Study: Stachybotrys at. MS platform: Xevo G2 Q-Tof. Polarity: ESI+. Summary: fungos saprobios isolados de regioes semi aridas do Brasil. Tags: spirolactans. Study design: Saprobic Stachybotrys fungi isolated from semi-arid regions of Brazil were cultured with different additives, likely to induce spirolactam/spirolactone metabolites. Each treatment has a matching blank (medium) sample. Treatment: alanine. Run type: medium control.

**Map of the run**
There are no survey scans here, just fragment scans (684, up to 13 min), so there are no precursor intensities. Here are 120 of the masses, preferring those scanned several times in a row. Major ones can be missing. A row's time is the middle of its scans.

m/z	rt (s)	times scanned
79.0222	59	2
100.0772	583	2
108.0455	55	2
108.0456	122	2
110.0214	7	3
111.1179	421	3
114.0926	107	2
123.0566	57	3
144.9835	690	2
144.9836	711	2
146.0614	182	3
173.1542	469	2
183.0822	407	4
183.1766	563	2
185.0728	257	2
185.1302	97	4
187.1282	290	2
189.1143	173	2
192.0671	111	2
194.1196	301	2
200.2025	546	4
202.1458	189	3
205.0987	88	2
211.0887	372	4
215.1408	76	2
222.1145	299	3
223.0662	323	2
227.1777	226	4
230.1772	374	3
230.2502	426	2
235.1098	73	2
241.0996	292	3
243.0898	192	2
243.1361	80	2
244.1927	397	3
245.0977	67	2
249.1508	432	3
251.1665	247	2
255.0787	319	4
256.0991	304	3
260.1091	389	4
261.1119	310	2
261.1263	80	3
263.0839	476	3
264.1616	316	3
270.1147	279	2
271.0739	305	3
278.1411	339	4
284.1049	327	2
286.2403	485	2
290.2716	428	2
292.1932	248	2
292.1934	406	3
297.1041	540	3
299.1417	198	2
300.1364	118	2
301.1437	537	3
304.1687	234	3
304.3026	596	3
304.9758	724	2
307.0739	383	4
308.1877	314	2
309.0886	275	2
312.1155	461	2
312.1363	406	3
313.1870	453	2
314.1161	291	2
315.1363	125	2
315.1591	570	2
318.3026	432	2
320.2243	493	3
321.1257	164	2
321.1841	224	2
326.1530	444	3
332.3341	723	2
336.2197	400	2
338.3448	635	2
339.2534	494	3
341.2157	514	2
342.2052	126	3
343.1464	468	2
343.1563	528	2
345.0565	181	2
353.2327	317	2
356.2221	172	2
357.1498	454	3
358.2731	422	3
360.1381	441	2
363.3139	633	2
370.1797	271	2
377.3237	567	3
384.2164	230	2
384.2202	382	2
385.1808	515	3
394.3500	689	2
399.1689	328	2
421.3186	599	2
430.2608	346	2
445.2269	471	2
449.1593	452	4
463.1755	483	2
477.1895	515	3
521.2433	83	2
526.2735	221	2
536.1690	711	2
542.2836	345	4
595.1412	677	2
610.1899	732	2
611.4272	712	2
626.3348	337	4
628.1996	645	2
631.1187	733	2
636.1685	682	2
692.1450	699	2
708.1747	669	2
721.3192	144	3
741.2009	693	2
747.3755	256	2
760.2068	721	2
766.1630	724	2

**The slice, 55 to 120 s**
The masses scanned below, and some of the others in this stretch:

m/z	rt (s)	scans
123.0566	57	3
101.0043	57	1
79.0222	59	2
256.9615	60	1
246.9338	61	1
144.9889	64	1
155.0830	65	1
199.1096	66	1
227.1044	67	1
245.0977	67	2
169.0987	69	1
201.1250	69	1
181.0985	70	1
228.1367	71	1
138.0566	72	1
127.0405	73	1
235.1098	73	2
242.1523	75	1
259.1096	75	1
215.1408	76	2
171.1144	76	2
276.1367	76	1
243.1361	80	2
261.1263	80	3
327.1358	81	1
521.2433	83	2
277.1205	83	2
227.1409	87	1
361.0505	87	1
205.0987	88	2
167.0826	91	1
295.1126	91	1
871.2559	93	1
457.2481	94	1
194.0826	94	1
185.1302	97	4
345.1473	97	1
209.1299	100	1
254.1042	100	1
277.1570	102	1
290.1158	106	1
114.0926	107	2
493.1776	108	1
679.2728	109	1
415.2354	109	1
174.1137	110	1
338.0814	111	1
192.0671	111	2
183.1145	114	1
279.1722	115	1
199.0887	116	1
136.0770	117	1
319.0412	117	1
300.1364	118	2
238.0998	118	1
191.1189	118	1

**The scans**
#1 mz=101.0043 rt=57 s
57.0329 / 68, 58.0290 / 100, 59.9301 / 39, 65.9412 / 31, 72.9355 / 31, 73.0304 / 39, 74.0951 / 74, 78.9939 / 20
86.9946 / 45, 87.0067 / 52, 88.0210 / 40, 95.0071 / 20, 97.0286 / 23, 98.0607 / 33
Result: Ion formula C2H6NaOS+; adduct and structure open. This ion alone may not settle the call. Much of the strong signal is not assigned to this ion.

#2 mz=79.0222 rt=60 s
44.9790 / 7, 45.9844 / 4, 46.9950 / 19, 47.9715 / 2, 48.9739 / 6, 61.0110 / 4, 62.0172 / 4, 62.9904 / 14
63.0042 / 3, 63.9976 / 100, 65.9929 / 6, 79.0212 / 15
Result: [M+H]+ of C2H6OS: Dimethyl sulfoxide, C[S+](C)[O-]. (p = 0.90).
Ranked candidates for C2H6OS [M+H]+: 0.90 Dimethyl sulfoxide, C[S+](C)[O-]; 0.10 other
Peak formulas, by exact mass: 79.0212 C2H7OS+ precursor; 62.9904 CH3OS+ (CH4 lost); 48.9739 HOS+ (C2H6 lost); 46.9950 CH3S+ (CH4O lost); 44.9790 CHS+

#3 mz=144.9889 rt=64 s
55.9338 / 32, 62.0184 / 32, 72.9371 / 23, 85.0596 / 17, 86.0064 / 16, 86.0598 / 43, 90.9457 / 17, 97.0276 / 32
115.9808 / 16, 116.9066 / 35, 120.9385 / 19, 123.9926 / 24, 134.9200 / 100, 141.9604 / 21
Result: Likely inorganic or metal-containing ion. This scan alone may not settle the call. (p = 0.63)

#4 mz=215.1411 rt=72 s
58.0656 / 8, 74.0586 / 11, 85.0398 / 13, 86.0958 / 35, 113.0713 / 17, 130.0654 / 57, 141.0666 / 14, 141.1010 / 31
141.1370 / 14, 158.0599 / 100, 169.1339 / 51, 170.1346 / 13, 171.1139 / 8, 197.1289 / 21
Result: C10H19N2O3+; most likely C10H18N2O3 as [M+H]+. No structure assigned. (p = 0.94).
Ranked candidates for C10H18N2O3 [M+H]+: 0.07 CC(C)CC1NC(=O)C(C(C)O)NC1=O; 0.04 CC(C)CC1NC(C(C)C(=O)O)NC1=O; 0.03 3-butan-2-yl-6-(1-hydroxyethyl)piperazine-2,5-dione, CCC(C)C1NC(=O)C(C(C)O)NC1=O (in silico); 0.86 other
Peak formulas, by exact mass: 197.1289 C10H17N2O2+ (H2O lost); 169.1339 C9H17N2O+ (CH2O2 lost); 141.1010 C7H13N2O+ (C3H6O2 lost); 130.0654 C9H8N+; 113.0713 C5H9N2O+; 86.0958 C5H12N+; 85.0398 C3H5N2O+; 58.0656 C3H8N+

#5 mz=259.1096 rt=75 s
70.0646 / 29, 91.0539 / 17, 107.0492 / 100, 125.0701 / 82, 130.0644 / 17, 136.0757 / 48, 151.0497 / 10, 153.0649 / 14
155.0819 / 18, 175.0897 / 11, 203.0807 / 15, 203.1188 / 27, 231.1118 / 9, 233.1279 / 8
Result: Ion formula probably C14H15N2O3+. (p = 0.77).
Peak formulas, by exact mass: 231.1118 C13H15N2O2+ (CO lost); 203.0807 C11H11N2O2+ (C3H4O lost); 155.0819 C7H11N2O2+; 153.0649 C7H9N2O2+; 151.0497 C7H7N2O2+; 136.0757 C8H10NO+; 130.0644 C9H8N+; 125.0701 C6H9N2O+; 107.0492 C7H7O+; 91.0539 C7H7+; 70.0646 C4H8N+

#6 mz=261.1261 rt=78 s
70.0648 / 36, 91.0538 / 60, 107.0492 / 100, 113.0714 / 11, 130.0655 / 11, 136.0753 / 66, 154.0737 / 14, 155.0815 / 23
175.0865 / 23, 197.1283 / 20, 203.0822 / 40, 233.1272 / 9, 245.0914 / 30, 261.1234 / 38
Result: Ion formula C14H17N2O3+; adduct and structure open. (p = 1.00). Likely class: Carboxylic acids and derivatives. Possibly formed in the source.
Peak formulas, by exact mass: 261.1234 C14H17N2O3+ precursor; 245.0914 C13H13N2O3+ (CH4 lost); 233.1272 C13H17N2O2+ (CO lost); 203.0822 C11H11N2O2+ (C3H6O lost); 175.0865 C10H11N2O+ (C4H6O2 lost); 155.0815 C7H11N2O2+; 154.0737 C7H10N2O2+•; 136.0753 C8H10NO+; 130.0655 C9H8N+; 113.0714 C5H9N2O+; 107.0492 C7H7O+; 91.0538 C7H7+; 70.0648 C4H8N+

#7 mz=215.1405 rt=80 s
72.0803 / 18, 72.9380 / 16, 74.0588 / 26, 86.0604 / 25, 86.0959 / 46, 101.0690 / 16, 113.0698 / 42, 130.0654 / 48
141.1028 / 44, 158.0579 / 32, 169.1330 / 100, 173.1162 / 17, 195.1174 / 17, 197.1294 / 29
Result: C10H19N2O3+; most likely C10H18N2O3 as [M+H]+. No structure assigned. (p = 0.82).
Ranked candidates for C10H18N2O3 [M+H]+: 0.13 3-butan-2-yl-6-(1-hydroxyethyl)piperazine-2,5-dione, CCC(C)C1NC(=O)C(C(C)O)NC1=O (in silico); 0.12 CC(C)CC1NC(=O)C(C(C)O)NC1=O; 0.75 other
Peak formulas, by exact mass: 173.1162 C9H17O3+ (CH2N2 lost); 169.1330 C9H17N2O+ (CH2O2 lost); 141.1028 C7H13N2O+ (C3H6O2 lost); 130.0654 C9H8N+; 113.0698 C5H9N2O+; 86.0959 C5H12N+; 86.0604 C4H8NO+; 74.0588 C3H8NO+; 72.0803 C4H10N+

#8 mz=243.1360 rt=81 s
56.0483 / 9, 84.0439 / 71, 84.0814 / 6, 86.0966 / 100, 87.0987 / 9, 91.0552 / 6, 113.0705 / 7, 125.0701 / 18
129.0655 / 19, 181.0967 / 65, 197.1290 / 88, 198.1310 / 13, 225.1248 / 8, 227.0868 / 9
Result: C11H19N2O4+; most likely C11H18N2O4 as [M+H]+. No structure assigned. (p = 0.91).
Peak formulas, by exact mass: 197.1290 C10H17N2O2+ (CH2O2 lost); 181.0967 C9H13N2O2+ (C2H6O2 lost); 129.0655 C5H9N2O2+; 125.0701 C6H9N2O+; 113.0705 C5H9N2O+; 86.0966 C5H12N+; 84.0814 C5H10N+; 84.0439 C4H6NO+; 56.0483 C3H6N+

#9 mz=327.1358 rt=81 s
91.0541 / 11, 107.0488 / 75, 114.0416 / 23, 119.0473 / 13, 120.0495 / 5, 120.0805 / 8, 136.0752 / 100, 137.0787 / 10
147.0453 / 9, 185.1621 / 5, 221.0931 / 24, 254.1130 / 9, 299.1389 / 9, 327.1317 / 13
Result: [M+H]+ of C18H18N2O4; probably O=C1NC(Cc2ccc(O)cc2)C(=O)NC1Cc1ccc(O)cc1 or a near isomer. (p = 0.75).
Peak formulas, by exact mass: 327.1317 C18H19N2O4+ precursor; 299.1389 C17H19N2O3+ (CO lost); 136.0752 C8H10NO+; 120.0805 C8H10N+; 107.0488 C7H7O+; 91.0541 C7H7+

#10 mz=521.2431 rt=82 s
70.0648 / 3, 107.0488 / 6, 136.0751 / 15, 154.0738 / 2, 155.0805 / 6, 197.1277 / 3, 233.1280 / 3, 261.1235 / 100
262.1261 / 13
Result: Ion formula C28H33N4O6+; adduct and structure open. (p = 1.00). Likely class: Carboxylic acids and derivatives.
Peak formulas, by exact mass: 261.1235 C14H17N2O3+; 155.0805 C7H11N2O2+; 136.0751 C8H10NO+; 107.0488 C7H7O+

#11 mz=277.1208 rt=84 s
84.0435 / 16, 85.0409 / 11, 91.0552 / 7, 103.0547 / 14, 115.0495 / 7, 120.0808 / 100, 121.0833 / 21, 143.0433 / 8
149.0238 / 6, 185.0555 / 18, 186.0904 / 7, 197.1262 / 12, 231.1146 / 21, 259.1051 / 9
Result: [M+H]+ of C14H16N2O4; a weak lead is 3-(5-benzyl-3,6-dioxopiperazin-2-yl)propanoic acid, O=C(O)CCC1NC(=O)C(Cc2ccccc2)NC1=O or something close to it. (p = 0.63). Likely class: Carboxylic acids and derivatives.
Peak formulas, by exact mass: 259.1051 C14H15N2O3+ (H2O lost); 186.0904 C12H12NO+ (C2H5NO3 lost); 185.0555 C7H9N2O4+ (C7H8 lost); 149.0238 C8H5O3+; 120.0808 C8H10N+; 115.0495 C4H7N2O2+; 103.0547 C8H7+; 84.0435 C4H6NO+

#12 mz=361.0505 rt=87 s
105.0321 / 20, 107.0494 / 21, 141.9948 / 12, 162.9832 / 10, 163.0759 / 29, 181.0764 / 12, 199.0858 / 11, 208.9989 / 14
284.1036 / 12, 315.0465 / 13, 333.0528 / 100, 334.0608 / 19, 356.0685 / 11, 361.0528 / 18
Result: Precursor loses CO to 333.0528. By mass alone: 107.0494 C7H7O+. Candidate ion formulas, none certain: C16H13N2O6S+ 0.15. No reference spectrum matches.

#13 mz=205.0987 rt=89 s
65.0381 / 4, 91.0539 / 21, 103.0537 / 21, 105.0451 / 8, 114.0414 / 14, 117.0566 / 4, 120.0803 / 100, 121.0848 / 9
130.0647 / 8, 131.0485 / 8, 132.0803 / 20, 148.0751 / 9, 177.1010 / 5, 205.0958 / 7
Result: [M+H]+ of C11H12N2O2; a weak lead is O=C1CNC(=O)C(Cc2ccccc2)N1 or something close to it. (p = 0.55).
Peak formulas, by exact mass: 205.0958 C11H13N2O2+ precursor; 177.1010 C10H13N2O+ (CO lost); 148.0751 C9H10NO+ (C2H3NO lost); 132.0803 C9H10N+ (C2H3NO2 lost); 131.0485 C9H7O+ (C2H6N2O lost); 130.0647 C9H8N+ (C2H5NO2 lost); 120.0803 C8H10N+ (C3H3NO2 lost); 105.0451 C6H5N2+; 103.0537 C8H7+; 91.0539 C7H7+; 65.0381 C5H5+

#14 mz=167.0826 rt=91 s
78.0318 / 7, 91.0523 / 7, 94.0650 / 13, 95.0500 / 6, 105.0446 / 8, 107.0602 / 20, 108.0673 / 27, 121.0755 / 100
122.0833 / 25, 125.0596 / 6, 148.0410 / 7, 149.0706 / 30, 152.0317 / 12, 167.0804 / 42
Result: C8H11N2O2+; most likely C8H10N2O2 as [M+H]+. No structure assigned. (p = 0.99).
Peak formulas, by exact mass: 167.0804 C8H11N2O2+ precursor; 149.0706 C8H9N2O+ (H2O lost); 125.0596 C7H9O2+ (CH2N2 lost); 122.0833 C7H10N2+•; 121.0755 C7H9N2+ (CH2O2 lost); 108.0673 C6H8N2+•; 107.0602 C6H7N2+ (C2H4O2 lost); 105.0446 C6H5N2+ (C2H6O2 lost); 94.0650 C6H8N+ (C2H3NO2 lost)

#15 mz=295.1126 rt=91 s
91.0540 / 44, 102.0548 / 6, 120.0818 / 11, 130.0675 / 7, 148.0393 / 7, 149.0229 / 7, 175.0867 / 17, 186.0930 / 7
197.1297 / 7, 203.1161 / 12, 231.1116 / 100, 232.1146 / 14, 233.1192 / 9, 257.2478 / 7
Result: C14H19N2O3S+; most likely C14H18N2O3S as [M+H]+. No structure assigned. This scan alone may not settle the call. (p = 0.82).
Peak formulas, by exact mass: 231.1116 C13H15N2O2+ (CH4OS lost); 203.1161 C12H15N2O+ (C2H4O2S lost); 186.0930 C9H16NOS+; 175.0867 C10H11N2O+; 149.0229 C8H5O3+; 148.0393 C8H6NO2+; 130.0675 C6H12NS+; 102.0548 C4H8NO2+; 91.0540 C7H7+

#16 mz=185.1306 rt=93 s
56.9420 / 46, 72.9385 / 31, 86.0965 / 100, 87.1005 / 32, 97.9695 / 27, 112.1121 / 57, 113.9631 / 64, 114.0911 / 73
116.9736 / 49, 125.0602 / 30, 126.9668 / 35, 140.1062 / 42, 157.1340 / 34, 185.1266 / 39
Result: C9H17N2O2+; most likely C9H16N2O2 as [M+H]+. No structure assigned. Much of the strong signal is not assigned to this ion.

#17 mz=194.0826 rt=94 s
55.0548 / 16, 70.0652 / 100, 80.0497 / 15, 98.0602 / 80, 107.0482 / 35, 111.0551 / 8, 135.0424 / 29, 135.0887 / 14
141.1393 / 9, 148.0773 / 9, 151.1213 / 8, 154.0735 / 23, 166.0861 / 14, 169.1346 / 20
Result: C10H12NO3+; most likely C10H11NO3 as [M+H]+. No structure assigned. (p = 0.96).
Ranked candidates for C10H11NO3 [M+H]+: 0.38 1-[2-(furan-2-yl)-2-oxoethyl]pyrrolidin-2-one, O=C(CN1CCCC1=O)c1ccco1; 0.62 other
Peak formulas, by exact mass: 166.0861 C9H12NO2+ (CO lost); 107.0482 C7H7O+ (C3H5NO2 lost); 98.0602 C5H8NO+ (C5H4O2 lost); 80.0497 C5H6N+; 70.0652 C4H8N+; 55.0548 C4H7+

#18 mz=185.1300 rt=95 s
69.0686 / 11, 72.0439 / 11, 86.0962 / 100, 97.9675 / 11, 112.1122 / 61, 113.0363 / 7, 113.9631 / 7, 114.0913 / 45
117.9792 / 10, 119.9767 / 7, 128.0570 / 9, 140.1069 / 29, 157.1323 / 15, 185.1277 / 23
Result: C9H17N2O2+; most likely C9H16N2O2 as [M+H]+. No structure assigned. (p = 0.94).
Ranked candidates for C9H16N2O2 [M+H]+: 0.32 3-[(2S)-Butan-2-yl]-6-methylpiperazine-2,5-dione, CCC(C)C1NC(=O)C(C)NC1=O; 0.07 3-methyl-6-(2-methylpropyl)piperazine-2,5-dione, CC(C)CC1NC(=O)C(C)NC1=O; 0.61 other
Peak formulas, by exact mass: 185.1277 C9H17N2O2+ precursor; 157.1323 C8H17N2O+ (CO lost); 140.1069 C8H14NO+ (CH3NO lost); 114.0913 C6H12NO+ (C3H5NO lost); 112.1122 C7H14N+ (C2H3NO2 lost); 86.0962 C5H12N+ (C4H5NO2 lost); 72.0439 C3H6NO+; 69.0686 C5H9+

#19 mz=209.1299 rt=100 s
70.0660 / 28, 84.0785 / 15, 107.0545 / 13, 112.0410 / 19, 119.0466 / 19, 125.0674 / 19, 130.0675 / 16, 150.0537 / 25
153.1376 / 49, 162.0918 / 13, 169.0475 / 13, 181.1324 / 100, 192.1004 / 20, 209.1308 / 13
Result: Ion formula C11H17N2O2+; adduct and structure open. (p = 0.92).
Peak formulas, by exact mass: 192.1004 C11H14NO2+ (NH3 lost); 181.1324 C10H17N2O+ (CO lost); 162.0918 C10H12NO+ (CH5NO lost); 153.1376 C9H17N2+ (C2O2 lost); 150.0537 C8H8NO2+ (C3H9N lost); 70.0660 C4H8N+

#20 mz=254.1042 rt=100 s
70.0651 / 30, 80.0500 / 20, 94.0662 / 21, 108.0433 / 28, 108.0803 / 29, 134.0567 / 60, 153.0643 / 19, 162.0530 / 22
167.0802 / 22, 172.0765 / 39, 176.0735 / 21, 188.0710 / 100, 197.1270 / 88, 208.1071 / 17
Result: Ion formula probably C12H16NO5+.

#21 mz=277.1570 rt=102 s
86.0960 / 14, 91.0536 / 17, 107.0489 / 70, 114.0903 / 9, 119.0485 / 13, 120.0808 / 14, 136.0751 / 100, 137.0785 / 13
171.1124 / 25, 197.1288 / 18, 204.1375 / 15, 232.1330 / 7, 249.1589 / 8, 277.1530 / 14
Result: Tentative: Cyclo(Tyr-Leu) (C15H20N2O3, [M+H]+), N1C(=O)C(CC(C)C)NC(=O)C1Cc1ccc(O)cc1, or a close isomer.
Peak formulas, by exact mass: 277.1530 C15H21N2O3+ precursor; 249.1589 C14H21N2O2+ (CO lost); 232.1330 C14H18NO2+ (CH3NO lost); 204.1375 C13H18NO+ (C2H3NO2 lost); 171.1124 C8H15N2O2+; 136.0751 C8H10NO+; 119.0485 C8H7O+; 114.0903 C6H12NO+; 107.0489 C7H7O+; 91.0536 C7H7+; 86.0960 C5H12N+

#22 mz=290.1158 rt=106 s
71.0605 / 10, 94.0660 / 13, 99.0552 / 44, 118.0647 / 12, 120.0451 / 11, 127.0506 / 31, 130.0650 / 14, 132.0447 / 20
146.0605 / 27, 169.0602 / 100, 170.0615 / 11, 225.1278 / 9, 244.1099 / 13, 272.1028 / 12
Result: Best formula C14H15N3O4 as [M+H]+; not identified further.
Peak formulas, by exact mass: 272.1028 C14H14N3O3+ (H2O lost); 169.0602 C7H9N2O3+; 146.0605 C9H8NO+; 132.0447 C8H6NO+; 130.0650 C9H8N+; 127.0506 C5H7N2O2+; 120.0451 C7H6NO+; 118.0647 C8H8N+; 99.0552 C4H7N2O+; 71.0605 C3H7N2+

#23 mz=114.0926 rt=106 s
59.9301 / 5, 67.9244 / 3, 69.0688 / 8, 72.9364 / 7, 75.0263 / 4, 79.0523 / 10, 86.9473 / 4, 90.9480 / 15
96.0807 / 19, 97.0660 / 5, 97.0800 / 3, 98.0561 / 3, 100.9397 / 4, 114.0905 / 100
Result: C6H12NO+; most likely C6H11NO as [M+H]+. No structure assigned.

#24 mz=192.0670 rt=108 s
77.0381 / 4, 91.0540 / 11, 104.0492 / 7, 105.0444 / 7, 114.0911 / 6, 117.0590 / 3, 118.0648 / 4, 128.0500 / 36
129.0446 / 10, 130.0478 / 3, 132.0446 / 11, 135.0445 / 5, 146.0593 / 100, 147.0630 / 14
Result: [M+H]+ of C10H9NO3. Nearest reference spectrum (2-oxo-2,3-dihydro-1H-indol-3-yl)acetic acid, O=C(O)CC1C(=O)Nc2ccccc21; the fit is partial, so an isomer is as likely. Alternative with the same formula: 2-oxo-1,2,3,4-tetrahydroquinoline-4-carboxylic acid (O=C1CC(C(=O)O)c2ccccc2N1).
Peak formulas, by exact mass: 146.0593 C9H8NO+ (CH2O2 lost); 132.0446 C8H6NO+ (C2H4O2 lost); 128.0500 C9H6N+ (CH2O2 + H2O lost); 118.0648 C8H8N+ (C2H2O3 lost); 104.0492 C7H6N+ (C3H4O3 lost); 91.0540 C7H7+; 77.0381 C6H5+

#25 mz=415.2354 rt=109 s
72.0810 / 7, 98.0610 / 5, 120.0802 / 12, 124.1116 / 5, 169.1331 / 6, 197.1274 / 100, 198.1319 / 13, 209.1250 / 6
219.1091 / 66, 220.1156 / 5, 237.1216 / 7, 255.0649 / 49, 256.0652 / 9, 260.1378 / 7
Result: By mass alone: 124.1116 C8H14N+, 120.0802 C8H10N+, 72.0810 C4H10N+. Formula: undetermined. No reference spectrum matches.

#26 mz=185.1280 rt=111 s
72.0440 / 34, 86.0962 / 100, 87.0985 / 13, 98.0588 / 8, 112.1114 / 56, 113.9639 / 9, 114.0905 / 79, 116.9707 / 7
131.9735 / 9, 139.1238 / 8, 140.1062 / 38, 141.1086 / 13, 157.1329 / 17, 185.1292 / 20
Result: By mass alone: 112.1114 C7H14N+, 86.0962 C5H12N+, 72.0440 C3H6NO+. Formula: undetermined. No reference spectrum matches.

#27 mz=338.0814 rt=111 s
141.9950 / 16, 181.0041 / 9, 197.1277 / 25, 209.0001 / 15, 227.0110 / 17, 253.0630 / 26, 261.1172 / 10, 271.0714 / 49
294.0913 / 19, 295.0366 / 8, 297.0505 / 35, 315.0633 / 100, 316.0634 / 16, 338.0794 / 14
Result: Formula: undetermined. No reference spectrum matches.

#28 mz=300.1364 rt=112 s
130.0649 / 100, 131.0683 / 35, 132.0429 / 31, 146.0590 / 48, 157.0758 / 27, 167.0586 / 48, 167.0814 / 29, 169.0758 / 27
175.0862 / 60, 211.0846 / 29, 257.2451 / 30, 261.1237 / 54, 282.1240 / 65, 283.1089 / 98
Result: C16H18N3O3+; most likely C16H17N3O3 as [M+H]+. No structure assigned. (p = 0.92).
Ranked candidates for C16H17N3O3 [M+H]+: 0.39 O=C1C2CC3(O)c4ccccc4NC3N2C(=O)C2CCCN12; 0.61 other
Peak formulas, by exact mass: 282.1240 C16H16N3O2+ (H2O lost); 261.1237 C14H17N2O3+ (C2HN lost); 211.0846 C13H11N2O+ (C3H7NO2 lost); 175.0862 C10H11N2O+; 169.0758 C11H9N2+; 167.0814 C8H11N2O2+; 157.0758 C10H9N2+; 146.0590 C9H8NO+; 132.0429 C8H6NO+; 130.0649 C9H8N+

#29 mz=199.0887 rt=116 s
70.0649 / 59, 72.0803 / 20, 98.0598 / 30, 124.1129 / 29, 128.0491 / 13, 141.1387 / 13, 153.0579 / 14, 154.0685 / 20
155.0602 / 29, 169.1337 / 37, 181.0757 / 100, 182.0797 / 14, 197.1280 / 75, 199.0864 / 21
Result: Ion formula probably C12H11N2O+. The call may need more than this one scan.

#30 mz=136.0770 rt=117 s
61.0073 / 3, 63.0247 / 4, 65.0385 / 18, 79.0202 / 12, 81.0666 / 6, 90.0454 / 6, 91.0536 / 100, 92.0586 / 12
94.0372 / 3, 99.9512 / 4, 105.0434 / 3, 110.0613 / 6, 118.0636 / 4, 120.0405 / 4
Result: Ion formula C8H10NO+; adduct and structure open. Possibly formed in the source. (p = 1.00).
Peak formulas, by exact mass: 91.0536 C7H7+ (CH3NO lost); 65.0385 C5H5+ (C3H5NO lost)

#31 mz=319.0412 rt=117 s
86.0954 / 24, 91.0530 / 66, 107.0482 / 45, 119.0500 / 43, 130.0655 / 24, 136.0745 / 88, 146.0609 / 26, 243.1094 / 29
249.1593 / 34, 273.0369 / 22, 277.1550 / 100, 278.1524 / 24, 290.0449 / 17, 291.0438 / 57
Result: Precursor loses CO to 291.0438. By mass alone: 86.0954 C5H12N+. Formula: undetermined. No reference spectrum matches.

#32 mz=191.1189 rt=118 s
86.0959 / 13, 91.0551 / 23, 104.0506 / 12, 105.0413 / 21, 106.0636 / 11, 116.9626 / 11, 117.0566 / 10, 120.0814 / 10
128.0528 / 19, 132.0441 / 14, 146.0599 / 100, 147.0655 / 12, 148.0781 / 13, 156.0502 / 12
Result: Ion formula probably C11H15N2O+. (p = 0.69).
Peak formulas, by exact mass: 146.0599 C9H8NO+ (C2H7N lost); 132.0441 C8H6NO+ (C3H9N lost); 120.0814 C8H10N+ (C3H5NO lost); 117.0566 C8H7N+•; 86.0959 C5H12N+

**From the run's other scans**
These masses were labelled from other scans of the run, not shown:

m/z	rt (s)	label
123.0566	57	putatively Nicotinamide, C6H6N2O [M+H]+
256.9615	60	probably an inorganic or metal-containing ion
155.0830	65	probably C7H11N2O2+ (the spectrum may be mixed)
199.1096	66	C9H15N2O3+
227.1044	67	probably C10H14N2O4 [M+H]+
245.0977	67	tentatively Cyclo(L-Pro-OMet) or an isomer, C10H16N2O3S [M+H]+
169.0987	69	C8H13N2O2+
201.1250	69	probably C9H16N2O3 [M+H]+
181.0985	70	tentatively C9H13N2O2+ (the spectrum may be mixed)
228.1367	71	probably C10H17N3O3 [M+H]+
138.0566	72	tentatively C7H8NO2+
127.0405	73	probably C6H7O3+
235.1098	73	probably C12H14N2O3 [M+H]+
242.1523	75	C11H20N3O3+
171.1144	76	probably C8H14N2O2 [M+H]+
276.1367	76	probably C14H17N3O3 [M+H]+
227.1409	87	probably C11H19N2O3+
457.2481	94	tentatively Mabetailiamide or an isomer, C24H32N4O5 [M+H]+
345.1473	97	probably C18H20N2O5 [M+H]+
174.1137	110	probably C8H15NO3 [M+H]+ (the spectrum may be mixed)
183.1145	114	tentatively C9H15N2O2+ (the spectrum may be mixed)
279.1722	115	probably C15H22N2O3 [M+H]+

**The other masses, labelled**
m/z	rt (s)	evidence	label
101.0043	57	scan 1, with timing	probably [M+Na]+ of the molecule that gives 79.0222 (Dimethyl sulfoxide), usually a lab contaminant
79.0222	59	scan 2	Dimethyl sulfoxide, C2H6OS [M+H]+, usually a lab contaminant
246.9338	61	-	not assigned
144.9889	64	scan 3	probably an inorganic or metal-containing ion
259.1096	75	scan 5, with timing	probably [M+H-NH3]+ of the molecule that gives 276.1367 (C14H17N3O3)
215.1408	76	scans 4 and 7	probably C10H18N2O3 [M+H]+
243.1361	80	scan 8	probably C11H18N2O4 [M+H]+
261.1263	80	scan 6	C14H17N2O3+
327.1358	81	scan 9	likely O=C1NC(Cc2ccc(O)cc2)C(=O)NC1Cc1ccc(O)cc1 or an isomer, C18H18N2O4 [M+H]+
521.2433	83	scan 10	C28H33N4O6+
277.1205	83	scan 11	tentatively 3-(5-benzyl-3,6-dioxopiperazin-2-yl)propanoic acid or an isomer, C14H16N2O4 [M+H]+
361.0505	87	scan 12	not assigned
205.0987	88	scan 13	tentatively O=C1CNC(=O)C(Cc2ccccc2)N1 or an isomer, C11H12N2O2 [M+H]+
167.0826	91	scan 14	probably C8H10N2O2 [M+H]+
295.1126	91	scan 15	probably C14H18N2O3S [M+H]+
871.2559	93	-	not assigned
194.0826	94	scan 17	probably C10H11NO3 [M+H]+
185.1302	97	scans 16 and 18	probably C9H16N2O2 [M+H]+ (the spectrum may be mixed)
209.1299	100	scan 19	C11H17N2O2+
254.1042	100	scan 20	tentatively C12H16NO5+
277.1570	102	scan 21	tentatively Cyclo(Tyr-Leu) or an isomer, C15H20N2O3 [M+H]+
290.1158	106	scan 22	probably C14H15N3O4 [M+H]+
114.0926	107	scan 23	probably C6H11NO [M+H]+
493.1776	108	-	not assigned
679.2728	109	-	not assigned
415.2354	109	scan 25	not assigned
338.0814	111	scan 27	not assigned
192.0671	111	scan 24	tentatively (2-oxo-2,3-dihydro-1H-indol-3-yl)acetic acid or an isomer, C10H9NO3 [M+H]+
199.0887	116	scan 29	tentatively C12H11N2O+
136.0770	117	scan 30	C8H10NO+
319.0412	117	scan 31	not assigned
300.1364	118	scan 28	probably C16H17N3O3 [M+H]+
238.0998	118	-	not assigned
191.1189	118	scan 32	tentatively C11H15N2O+

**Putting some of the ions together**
- At 59 s, 2 masses probably come from one molecule, Dimethyl sulfoxide (C2H6OS), usually a lab contaminant: 79.0222 [M+H]+ and 101.0043 [M+Na]+.
- At 76 s, 2 masses probably come from one molecule, C14H17N3O3: 276.1367 [M+H]+ and 259.1096 [M+H-NH3]+.